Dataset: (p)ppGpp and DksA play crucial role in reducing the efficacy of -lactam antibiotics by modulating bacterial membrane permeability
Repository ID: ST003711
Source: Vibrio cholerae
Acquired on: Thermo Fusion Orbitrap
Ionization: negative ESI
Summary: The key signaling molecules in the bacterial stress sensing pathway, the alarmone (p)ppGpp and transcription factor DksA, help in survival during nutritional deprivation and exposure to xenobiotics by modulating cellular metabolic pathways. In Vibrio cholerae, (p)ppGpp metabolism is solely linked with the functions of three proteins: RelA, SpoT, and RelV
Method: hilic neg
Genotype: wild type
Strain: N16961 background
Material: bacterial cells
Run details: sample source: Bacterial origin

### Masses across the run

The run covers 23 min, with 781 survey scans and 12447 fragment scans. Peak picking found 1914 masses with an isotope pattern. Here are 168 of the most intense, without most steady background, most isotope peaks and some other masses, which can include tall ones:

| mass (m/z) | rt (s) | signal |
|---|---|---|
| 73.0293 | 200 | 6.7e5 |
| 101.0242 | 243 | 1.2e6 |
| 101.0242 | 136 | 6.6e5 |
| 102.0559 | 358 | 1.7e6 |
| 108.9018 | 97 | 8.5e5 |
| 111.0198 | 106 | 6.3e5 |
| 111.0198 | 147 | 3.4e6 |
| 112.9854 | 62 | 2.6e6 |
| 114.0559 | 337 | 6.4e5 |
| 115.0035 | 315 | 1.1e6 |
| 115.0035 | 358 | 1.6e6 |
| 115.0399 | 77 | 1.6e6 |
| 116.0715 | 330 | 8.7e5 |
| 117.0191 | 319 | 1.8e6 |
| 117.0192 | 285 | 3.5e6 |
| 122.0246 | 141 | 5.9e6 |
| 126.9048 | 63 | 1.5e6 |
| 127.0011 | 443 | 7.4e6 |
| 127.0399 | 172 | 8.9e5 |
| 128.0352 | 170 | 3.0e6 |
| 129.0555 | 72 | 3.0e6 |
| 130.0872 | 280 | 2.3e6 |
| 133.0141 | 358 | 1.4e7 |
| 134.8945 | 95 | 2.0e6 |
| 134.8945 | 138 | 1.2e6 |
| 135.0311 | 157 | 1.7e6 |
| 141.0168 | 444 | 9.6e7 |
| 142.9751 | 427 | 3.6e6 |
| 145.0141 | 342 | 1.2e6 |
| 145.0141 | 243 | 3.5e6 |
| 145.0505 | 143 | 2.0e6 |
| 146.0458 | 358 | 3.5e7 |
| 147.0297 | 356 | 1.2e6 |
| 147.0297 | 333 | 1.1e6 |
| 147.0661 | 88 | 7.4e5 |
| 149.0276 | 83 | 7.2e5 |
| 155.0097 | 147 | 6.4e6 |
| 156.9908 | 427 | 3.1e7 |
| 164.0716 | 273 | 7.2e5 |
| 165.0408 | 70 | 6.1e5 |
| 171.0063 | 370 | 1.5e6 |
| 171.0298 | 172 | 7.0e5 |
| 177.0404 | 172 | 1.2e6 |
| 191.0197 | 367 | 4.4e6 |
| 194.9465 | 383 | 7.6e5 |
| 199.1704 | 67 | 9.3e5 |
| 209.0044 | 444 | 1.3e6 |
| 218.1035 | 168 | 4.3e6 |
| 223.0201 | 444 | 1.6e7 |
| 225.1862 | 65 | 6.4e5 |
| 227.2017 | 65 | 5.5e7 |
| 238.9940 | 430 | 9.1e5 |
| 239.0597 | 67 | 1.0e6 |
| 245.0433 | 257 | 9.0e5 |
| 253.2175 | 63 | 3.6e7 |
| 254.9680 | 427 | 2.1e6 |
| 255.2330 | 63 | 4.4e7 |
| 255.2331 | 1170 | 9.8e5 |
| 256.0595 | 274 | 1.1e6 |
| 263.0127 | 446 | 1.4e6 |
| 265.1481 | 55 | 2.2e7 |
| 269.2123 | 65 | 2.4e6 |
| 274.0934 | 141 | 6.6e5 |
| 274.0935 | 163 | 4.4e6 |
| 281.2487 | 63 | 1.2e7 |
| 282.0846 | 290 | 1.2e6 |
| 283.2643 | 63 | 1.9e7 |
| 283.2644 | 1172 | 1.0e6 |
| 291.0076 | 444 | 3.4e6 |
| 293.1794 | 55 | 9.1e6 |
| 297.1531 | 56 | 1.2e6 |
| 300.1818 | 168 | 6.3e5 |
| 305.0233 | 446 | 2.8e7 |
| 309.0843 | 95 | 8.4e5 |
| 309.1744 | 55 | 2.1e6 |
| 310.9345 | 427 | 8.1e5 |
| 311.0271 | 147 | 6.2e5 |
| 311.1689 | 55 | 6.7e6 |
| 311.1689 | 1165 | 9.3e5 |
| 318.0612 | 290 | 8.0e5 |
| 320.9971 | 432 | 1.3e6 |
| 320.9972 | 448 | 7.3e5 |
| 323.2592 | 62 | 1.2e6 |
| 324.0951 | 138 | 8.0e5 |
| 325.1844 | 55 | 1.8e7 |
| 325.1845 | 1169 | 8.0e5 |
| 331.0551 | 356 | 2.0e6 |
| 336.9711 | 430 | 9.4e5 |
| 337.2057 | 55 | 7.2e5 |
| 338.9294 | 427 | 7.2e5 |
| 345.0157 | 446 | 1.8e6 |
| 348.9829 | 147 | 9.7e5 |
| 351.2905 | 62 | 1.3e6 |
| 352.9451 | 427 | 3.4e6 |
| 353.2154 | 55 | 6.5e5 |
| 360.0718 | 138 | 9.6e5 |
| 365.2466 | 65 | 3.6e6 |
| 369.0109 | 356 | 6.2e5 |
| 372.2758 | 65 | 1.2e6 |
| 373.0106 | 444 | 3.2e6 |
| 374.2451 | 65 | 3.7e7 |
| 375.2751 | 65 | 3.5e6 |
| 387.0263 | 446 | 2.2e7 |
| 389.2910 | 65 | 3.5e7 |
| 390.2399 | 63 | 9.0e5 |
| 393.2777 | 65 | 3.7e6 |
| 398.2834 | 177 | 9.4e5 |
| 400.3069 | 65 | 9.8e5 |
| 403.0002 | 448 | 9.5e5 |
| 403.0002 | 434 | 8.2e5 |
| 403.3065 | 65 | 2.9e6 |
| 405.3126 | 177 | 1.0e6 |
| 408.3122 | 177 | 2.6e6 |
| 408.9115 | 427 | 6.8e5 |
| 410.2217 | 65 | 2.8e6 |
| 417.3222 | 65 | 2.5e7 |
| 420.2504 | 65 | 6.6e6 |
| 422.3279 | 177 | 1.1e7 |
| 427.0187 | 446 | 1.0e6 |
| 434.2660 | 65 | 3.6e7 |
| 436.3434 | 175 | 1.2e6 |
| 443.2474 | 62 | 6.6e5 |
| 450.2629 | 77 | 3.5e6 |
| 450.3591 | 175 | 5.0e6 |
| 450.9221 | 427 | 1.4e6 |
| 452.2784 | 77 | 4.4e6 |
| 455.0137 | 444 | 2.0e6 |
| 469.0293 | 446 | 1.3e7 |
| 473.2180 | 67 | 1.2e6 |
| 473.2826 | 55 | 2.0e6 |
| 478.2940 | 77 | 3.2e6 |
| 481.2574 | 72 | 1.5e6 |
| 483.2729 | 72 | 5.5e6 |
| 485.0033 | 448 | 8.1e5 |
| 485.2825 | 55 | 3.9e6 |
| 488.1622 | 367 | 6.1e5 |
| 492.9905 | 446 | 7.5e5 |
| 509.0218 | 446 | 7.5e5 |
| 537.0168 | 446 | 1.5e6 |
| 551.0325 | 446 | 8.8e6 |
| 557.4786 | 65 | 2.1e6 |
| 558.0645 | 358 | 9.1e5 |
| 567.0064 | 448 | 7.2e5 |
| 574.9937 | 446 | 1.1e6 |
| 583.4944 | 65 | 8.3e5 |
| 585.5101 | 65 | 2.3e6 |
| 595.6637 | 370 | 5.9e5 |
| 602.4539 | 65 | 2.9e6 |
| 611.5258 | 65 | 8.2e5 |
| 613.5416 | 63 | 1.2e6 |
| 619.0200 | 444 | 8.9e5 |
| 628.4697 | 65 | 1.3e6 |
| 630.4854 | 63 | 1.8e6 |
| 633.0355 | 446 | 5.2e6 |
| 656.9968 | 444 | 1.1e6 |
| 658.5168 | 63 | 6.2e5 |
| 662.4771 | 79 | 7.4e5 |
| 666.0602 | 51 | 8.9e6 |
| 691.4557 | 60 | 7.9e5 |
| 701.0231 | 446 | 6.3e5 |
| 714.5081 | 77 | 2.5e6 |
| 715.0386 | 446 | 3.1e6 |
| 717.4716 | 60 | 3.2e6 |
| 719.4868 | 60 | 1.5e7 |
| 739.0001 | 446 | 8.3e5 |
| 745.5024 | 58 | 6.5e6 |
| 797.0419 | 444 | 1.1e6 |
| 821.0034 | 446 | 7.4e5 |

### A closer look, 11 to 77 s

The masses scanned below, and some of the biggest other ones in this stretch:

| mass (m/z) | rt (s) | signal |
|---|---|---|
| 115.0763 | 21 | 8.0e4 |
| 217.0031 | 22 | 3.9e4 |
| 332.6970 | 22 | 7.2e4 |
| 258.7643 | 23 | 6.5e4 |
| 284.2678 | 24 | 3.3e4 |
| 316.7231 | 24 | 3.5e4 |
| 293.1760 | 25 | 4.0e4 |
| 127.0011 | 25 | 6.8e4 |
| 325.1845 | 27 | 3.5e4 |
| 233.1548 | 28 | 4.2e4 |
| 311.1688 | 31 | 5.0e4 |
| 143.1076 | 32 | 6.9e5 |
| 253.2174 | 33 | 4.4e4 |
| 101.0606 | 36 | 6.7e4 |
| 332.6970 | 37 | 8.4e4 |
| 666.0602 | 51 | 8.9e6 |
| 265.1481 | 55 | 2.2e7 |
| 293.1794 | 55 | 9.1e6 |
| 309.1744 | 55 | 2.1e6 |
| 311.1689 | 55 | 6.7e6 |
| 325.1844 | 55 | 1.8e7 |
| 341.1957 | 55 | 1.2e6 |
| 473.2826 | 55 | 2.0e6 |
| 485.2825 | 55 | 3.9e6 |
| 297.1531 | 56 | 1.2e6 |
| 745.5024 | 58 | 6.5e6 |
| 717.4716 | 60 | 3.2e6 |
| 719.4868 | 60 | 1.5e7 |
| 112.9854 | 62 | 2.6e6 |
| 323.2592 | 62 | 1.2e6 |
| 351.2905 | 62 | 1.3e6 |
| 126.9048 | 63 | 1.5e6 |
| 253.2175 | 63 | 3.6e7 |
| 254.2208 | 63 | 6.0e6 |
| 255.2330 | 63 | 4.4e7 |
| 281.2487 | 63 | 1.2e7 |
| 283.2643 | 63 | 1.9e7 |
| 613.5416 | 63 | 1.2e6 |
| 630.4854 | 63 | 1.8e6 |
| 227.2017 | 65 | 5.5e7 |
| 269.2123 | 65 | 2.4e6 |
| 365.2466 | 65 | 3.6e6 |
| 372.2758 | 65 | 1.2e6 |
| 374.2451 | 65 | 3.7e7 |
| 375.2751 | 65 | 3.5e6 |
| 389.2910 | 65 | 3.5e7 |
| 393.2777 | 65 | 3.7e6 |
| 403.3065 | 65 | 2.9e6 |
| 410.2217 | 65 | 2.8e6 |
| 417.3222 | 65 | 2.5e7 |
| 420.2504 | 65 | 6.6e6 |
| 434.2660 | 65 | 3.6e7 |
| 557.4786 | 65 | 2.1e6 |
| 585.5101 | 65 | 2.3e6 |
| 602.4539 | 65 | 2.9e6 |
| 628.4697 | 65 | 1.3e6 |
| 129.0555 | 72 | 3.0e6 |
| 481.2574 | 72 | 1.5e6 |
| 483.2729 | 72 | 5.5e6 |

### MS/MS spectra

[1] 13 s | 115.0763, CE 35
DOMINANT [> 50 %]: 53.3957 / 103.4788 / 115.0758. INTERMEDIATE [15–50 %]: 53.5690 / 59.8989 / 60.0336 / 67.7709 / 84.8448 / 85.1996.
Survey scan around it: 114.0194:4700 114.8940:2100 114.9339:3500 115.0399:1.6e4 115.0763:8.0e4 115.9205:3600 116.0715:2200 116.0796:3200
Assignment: Best ion formula, uncertain: C6H11O2-. A better scan would help confirm this. Much of the strong signal is not assigned to this ion.

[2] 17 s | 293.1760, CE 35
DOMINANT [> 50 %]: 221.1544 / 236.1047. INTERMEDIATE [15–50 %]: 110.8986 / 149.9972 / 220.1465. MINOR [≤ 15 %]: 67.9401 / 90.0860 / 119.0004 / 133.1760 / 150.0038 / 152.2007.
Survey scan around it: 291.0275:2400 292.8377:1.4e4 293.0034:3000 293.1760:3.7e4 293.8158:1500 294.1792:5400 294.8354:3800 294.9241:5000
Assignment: The ion is C17H25O4-. A better scan would help confirm this. (p = 0.98).
Peaks:
  220.1465: C14H20O2-•
  221.1544: C14H21O2- loss of C3H4O2
  236.1047: C13H16O4-•

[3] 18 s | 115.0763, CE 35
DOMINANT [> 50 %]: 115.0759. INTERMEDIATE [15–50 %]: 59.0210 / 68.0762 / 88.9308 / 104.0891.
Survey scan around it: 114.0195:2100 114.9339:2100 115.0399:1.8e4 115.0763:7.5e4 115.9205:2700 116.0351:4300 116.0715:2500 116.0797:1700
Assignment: Best ion formula, uncertain: C6H11O2-. A better scan would help confirm this. Much of the strong signal is not assigned to this ion.

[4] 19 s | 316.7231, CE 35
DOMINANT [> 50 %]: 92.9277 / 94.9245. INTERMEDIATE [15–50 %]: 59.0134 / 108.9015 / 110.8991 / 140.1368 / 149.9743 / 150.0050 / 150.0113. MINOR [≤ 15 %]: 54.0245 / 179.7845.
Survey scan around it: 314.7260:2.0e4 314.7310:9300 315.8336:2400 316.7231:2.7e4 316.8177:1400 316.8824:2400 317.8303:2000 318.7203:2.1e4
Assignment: Likely inorganic or metal-containing ion. (p = 0.80)

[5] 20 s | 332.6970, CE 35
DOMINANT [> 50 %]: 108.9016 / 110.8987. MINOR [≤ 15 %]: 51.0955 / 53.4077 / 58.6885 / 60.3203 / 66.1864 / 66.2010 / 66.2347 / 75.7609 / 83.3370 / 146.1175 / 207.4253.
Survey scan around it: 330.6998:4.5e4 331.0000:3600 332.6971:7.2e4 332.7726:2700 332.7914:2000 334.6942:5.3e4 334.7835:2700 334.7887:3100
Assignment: Likely inorganic or metal-containing ion. A better scan would help confirm this. (p = 0.78)

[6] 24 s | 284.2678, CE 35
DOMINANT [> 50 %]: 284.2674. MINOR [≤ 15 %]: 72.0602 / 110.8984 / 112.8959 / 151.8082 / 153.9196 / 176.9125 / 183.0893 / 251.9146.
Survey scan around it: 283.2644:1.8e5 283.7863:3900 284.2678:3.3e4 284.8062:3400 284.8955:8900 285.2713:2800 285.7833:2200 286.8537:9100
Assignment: Best ion formula, uncertain: C18H35O2-. The selected precursor is its M+1 isotope peak.

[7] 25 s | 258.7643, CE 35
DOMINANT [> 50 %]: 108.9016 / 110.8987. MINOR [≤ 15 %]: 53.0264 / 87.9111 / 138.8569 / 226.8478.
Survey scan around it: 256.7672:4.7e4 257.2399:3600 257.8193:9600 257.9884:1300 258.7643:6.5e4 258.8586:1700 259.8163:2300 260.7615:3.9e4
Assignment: Likely inorganic or metal-containing ion. (p = 0.65)

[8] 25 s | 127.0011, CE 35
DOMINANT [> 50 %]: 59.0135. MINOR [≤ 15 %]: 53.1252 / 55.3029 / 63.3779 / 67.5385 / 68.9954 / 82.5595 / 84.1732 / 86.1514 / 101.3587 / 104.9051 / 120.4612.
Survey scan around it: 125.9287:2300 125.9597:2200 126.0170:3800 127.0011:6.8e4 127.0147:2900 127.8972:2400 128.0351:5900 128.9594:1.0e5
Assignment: Best ion formula, uncertain: C3H2F3O2-. A better scan would help confirm this. Much of the strong signal is not assigned to this ion.

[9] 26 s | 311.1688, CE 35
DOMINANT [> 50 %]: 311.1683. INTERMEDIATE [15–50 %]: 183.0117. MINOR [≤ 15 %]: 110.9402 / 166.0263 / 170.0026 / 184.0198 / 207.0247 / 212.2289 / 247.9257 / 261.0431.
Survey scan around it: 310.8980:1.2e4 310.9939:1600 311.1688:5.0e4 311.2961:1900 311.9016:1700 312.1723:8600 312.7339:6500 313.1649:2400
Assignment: Ion C17H27O3S-, likely [M-H]- of C17H28O3S; structure open. A better scan would help confirm this. (p = 0.77).
Peaks:
  183.0117: C8H7O3S-
  184.0198: C8H8O3S-•
  311.1683: C17H27O3S- (precursor)
Chance of each structure for C17H28O3S [M-H]-:
  C11-LAS, CCCCCCC(CCCC)c1ccc(S(=O)(=O)O)cc1 0.17
  4-undecan-3-ylbenzenesulfonic acid, CCCCCCCCC(CC)c1ccc(S(=O)(=O)O)cc1 0.08
  4-undecylbenzenesulfonic acid, CCCCCCCCCCCc1ccc(S(=O)(=O)O)cc1 0.03
  something else 0.72

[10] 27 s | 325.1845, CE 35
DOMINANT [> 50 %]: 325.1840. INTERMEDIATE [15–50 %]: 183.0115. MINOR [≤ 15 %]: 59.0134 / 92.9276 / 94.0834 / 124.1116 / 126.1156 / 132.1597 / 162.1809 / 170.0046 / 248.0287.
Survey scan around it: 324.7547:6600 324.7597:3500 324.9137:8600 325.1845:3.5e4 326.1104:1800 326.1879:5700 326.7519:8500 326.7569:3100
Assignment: [M-H]- of C18H30O3S; a weak lead is Dodecylbenzenesulfonic acid, CCCCCCCCCCCCc1ccc(S(=O)(=O)O)cc1 or something close to it. (p = 0.67).
Peaks:
  59.0134: C2H3O2-
  170.0046: C7H6O3S-•
  183.0115: C8H7O3S-
  325.1840: C18H29O3S- (precursor)
Chance of each structure for C18H30O3S [M-H]-:
  Dodecylbenzenesulfonic acid, CCCCCCCCCCCCc1ccc(S(=O)(=O)O)cc1 0.47
  4-dodecan-3-ylbenzenesulfonic acid, CCCCCCCCCC(CC)c1ccc(S(=O)(=O)O)cc1 0.05
  something else 0.48

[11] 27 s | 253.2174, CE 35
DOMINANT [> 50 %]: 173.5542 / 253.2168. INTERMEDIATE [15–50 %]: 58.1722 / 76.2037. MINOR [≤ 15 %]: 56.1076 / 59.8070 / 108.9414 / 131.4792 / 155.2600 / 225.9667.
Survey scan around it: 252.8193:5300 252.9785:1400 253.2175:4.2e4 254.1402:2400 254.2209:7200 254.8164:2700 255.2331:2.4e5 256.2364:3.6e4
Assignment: Best ion formula, uncertain: C16H29O2-. A better scan would help confirm this. Much of the strong signal is not assigned to this ion.

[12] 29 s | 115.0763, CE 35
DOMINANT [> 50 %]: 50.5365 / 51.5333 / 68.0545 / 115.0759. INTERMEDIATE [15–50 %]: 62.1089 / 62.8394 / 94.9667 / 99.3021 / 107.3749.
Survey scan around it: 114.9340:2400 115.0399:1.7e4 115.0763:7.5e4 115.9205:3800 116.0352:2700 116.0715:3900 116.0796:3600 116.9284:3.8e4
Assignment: Best ion formula, uncertain: C6H11O2-. A better scan would help confirm this. Much of the strong signal is not assigned to this ion.

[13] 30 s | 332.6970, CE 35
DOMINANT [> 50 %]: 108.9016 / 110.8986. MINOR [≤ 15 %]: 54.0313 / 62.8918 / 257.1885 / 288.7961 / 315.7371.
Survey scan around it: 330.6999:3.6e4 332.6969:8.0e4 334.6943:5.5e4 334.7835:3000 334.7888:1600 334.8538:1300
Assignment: Likely inorganic or metal-containing ion. (p = 0.65)

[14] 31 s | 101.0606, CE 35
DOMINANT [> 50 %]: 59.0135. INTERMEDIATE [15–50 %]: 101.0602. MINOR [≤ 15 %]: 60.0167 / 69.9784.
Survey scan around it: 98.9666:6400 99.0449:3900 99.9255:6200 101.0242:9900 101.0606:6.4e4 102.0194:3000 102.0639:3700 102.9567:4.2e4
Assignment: Best ion formula, uncertain: C5H9O2-. (p = 0.68).
Peaks:
  59.0135: C2H3O2- loss of C3H6
  101.0602: C5H9O2- (precursor)

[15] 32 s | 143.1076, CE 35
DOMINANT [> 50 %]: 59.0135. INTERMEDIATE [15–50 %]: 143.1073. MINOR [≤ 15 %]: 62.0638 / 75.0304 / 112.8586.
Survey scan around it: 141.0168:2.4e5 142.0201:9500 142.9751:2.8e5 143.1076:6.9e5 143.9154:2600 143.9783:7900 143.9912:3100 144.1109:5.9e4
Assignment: Ion C8H15O2-, likely [M-H]- of C8H16O2; structure open. (p = 0.77).
Peaks:
  59.0135: C2H3O2- loss of C6H12
  143.1073: C8H15O2- (precursor)
Chance of each structure for C8H16O2 [M-H]-:
  Hexyl acetate, CCCCCCOC(C)=O 0.25
  something else 0.75

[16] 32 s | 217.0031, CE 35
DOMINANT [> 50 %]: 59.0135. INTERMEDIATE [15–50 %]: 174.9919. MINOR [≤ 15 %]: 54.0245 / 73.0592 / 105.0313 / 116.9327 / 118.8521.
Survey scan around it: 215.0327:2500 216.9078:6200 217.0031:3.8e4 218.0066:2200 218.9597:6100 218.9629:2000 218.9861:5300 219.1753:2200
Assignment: Precursor loses C2H2O to 174.9919. Ranked ion formulas (unconfirmed): C4H11O6P2-, score 0.08.

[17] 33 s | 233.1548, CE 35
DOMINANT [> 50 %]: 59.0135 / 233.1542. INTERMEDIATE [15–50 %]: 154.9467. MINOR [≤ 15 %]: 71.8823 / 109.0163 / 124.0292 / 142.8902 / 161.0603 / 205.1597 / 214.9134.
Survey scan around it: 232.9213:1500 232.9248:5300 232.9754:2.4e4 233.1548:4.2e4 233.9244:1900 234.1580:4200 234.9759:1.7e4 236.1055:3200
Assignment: Ion C15H21O2-, likely [M-H]- of C15H22O2; structure open. (p = 0.79).
Peaks:
  59.0135: C2H3O2-
  161.0603: C10H9O2- loss of C5H12
  205.1597: C14H21O- loss of CO
  233.1542: C15H21O2- (precursor)

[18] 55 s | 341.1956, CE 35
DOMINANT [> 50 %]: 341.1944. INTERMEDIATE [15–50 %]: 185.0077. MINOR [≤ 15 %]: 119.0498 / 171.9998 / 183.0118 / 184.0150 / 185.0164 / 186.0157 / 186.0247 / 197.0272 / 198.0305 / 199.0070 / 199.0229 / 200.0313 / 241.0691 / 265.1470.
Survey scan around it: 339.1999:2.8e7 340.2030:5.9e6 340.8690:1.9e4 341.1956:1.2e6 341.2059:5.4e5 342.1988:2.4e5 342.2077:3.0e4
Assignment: Best ion formula, uncertain: C16H28F3O4-. Another ion of the same compound would help confirm this.

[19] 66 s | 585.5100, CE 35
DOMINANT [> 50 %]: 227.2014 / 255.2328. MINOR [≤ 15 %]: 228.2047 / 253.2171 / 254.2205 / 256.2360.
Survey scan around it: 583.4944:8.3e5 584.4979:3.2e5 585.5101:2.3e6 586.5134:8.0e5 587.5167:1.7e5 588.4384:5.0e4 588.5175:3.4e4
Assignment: The ion is best explained as C35H69O6-.
Peaks:
  227.2014: C14H27O2-
  255.2328: C16H31O2-

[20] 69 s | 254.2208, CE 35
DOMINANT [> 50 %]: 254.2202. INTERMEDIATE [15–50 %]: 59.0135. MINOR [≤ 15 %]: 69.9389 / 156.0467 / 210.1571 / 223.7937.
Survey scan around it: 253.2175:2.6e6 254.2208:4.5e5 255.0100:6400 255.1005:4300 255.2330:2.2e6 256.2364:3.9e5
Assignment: The ion is C16H29O2-. The selected precursor is its M+1 isotope peak. (p = 0.90)

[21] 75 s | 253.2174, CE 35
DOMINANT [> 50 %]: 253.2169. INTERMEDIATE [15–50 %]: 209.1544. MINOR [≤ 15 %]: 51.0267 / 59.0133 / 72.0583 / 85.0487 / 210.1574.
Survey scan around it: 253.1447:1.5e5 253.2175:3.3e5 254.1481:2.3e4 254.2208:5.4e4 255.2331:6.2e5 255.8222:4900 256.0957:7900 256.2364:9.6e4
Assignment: The ion is C16H29O2-. May be an in-source fragment. (p = 1.00).
Peaks:
  209.1544: C13H21O2- loss of C3H8
  253.2169: C16H29O2- (precursor)

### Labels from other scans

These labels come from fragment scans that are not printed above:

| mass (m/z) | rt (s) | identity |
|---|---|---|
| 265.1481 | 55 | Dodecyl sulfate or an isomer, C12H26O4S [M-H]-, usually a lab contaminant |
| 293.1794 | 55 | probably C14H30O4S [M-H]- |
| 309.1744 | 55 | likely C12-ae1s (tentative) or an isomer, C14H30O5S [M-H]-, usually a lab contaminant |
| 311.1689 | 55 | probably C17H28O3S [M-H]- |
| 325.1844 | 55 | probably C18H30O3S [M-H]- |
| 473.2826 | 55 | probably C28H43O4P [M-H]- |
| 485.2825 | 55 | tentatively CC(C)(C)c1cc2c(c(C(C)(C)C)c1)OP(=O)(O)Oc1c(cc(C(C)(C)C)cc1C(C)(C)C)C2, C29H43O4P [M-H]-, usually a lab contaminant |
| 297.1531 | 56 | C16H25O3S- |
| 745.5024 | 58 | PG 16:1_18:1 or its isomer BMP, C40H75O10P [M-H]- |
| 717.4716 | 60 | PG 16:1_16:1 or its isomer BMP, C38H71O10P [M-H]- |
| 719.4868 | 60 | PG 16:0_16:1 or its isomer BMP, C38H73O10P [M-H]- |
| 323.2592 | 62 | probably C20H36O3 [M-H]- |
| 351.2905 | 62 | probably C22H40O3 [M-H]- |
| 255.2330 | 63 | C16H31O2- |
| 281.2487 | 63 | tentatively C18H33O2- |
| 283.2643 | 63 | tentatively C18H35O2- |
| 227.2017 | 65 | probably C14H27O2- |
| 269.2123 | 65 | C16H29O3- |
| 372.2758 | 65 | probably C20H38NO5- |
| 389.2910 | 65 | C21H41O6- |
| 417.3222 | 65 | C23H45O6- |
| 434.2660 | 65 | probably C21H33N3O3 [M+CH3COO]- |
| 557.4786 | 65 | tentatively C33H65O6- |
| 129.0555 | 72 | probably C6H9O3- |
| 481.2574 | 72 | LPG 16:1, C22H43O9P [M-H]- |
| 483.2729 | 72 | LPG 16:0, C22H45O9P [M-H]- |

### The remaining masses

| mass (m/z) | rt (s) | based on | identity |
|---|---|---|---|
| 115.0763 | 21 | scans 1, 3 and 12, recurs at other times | tentatively C6H11O2- (the spectrum may be mixed) (perhaps background, or a peak's tail) |
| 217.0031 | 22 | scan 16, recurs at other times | unknown (perhaps background, or a peak's tail) |
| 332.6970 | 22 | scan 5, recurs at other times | probably an inorganic or metal-containing ion (perhaps background, or a peak's tail) |
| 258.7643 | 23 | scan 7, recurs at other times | probably an inorganic or metal-containing ion (perhaps background, or a peak's tail) |
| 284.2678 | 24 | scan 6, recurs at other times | perhaps an isotope peak of C18H35O2- (perhaps background, or a peak's tail) |
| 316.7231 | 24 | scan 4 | probably an inorganic or metal-containing ion |
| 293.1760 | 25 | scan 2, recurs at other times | probably C17H25O4- (perhaps background, or a peak's tail) |
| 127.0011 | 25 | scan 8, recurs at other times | tentatively C3H2F3O2- (the spectrum may be mixed) (perhaps background, or a peak's tail) |
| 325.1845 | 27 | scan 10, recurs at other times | tentatively Dodecylbenzenesulfonic acid or an isomer, C18H30O3S [M-H]-, usually a lab contaminant (perhaps background, or a peak's tail) |
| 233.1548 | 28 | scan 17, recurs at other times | probably C15H22O2 [M-H]- (perhaps background, or a peak's tail) |
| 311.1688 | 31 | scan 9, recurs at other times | probably C17H28O3S [M-H]- (perhaps background, or a peak's tail) |
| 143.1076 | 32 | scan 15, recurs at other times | probably C8H16O2 [M-H]- (perhaps background, or a peak's tail) |
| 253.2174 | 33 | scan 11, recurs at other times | tentatively C16H29O2- (the spectrum may be mixed) (perhaps background, or a peak's tail) |
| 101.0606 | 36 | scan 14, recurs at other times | tentatively C5H9O2- (perhaps background, or a peak's tail) |
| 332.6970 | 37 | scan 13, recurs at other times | probably an inorganic or metal-containing ion (perhaps background, or a peak's tail) |
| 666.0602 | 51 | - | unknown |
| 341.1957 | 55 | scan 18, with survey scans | probably an isotope peak of 339.2000, and not the ion that its scan alone suggests |
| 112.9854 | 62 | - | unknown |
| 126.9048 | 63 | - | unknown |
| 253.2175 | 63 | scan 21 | C16H29O2- |
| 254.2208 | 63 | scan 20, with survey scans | probably an isotope peak of 253.2175 |
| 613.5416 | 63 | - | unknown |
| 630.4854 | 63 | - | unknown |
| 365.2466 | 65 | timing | probably [M+Cl]- of the molecule that gives 389.2910 (C19H38O4) |
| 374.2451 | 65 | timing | probably [M-H]- of the molecule that gives 434.2660 (C21H33N3O3) |
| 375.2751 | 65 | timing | probably [M+HCOO]- of the molecule that gives 389.2910 (C19H38O4) |
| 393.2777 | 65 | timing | probably [M+Cl]- of the molecule that gives 417.3222 (C21H42O4) |
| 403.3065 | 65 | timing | probably [M+HCOO]- of the molecule that gives 417.3222 (C21H42O4) |
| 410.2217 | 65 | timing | probably [M+Cl]- of the molecule that gives 434.2660 (C21H33N3O3) |
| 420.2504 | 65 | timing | probably [M+HCOO]- of the molecule that gives 434.2660 (C21H33N3O3) |
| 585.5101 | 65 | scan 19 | C35H69O6- |
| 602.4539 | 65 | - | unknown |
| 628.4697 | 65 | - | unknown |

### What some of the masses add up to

- At 65 s, 4 masses probably come from one molecule, C21H33N3O3: 434.2660 [M+CH3COO]-, 374.2451 [M-H]-, 420.2504 [M+HCOO]- and 410.2217 [M+Cl]-.
- At 65 s, 3 masses probably come from one molecule, C19H38O4: 389.2910 [M+CH3COO]-, 375.2751 [M+HCOO]- and 365.2466 [M+Cl]-.
- At 65 s, 3 masses probably come from one molecule, C21H42O4: 417.3222 [M+CH3COO]-, 403.3065 [M+HCOO]- and 393.2777 [M+Cl]-.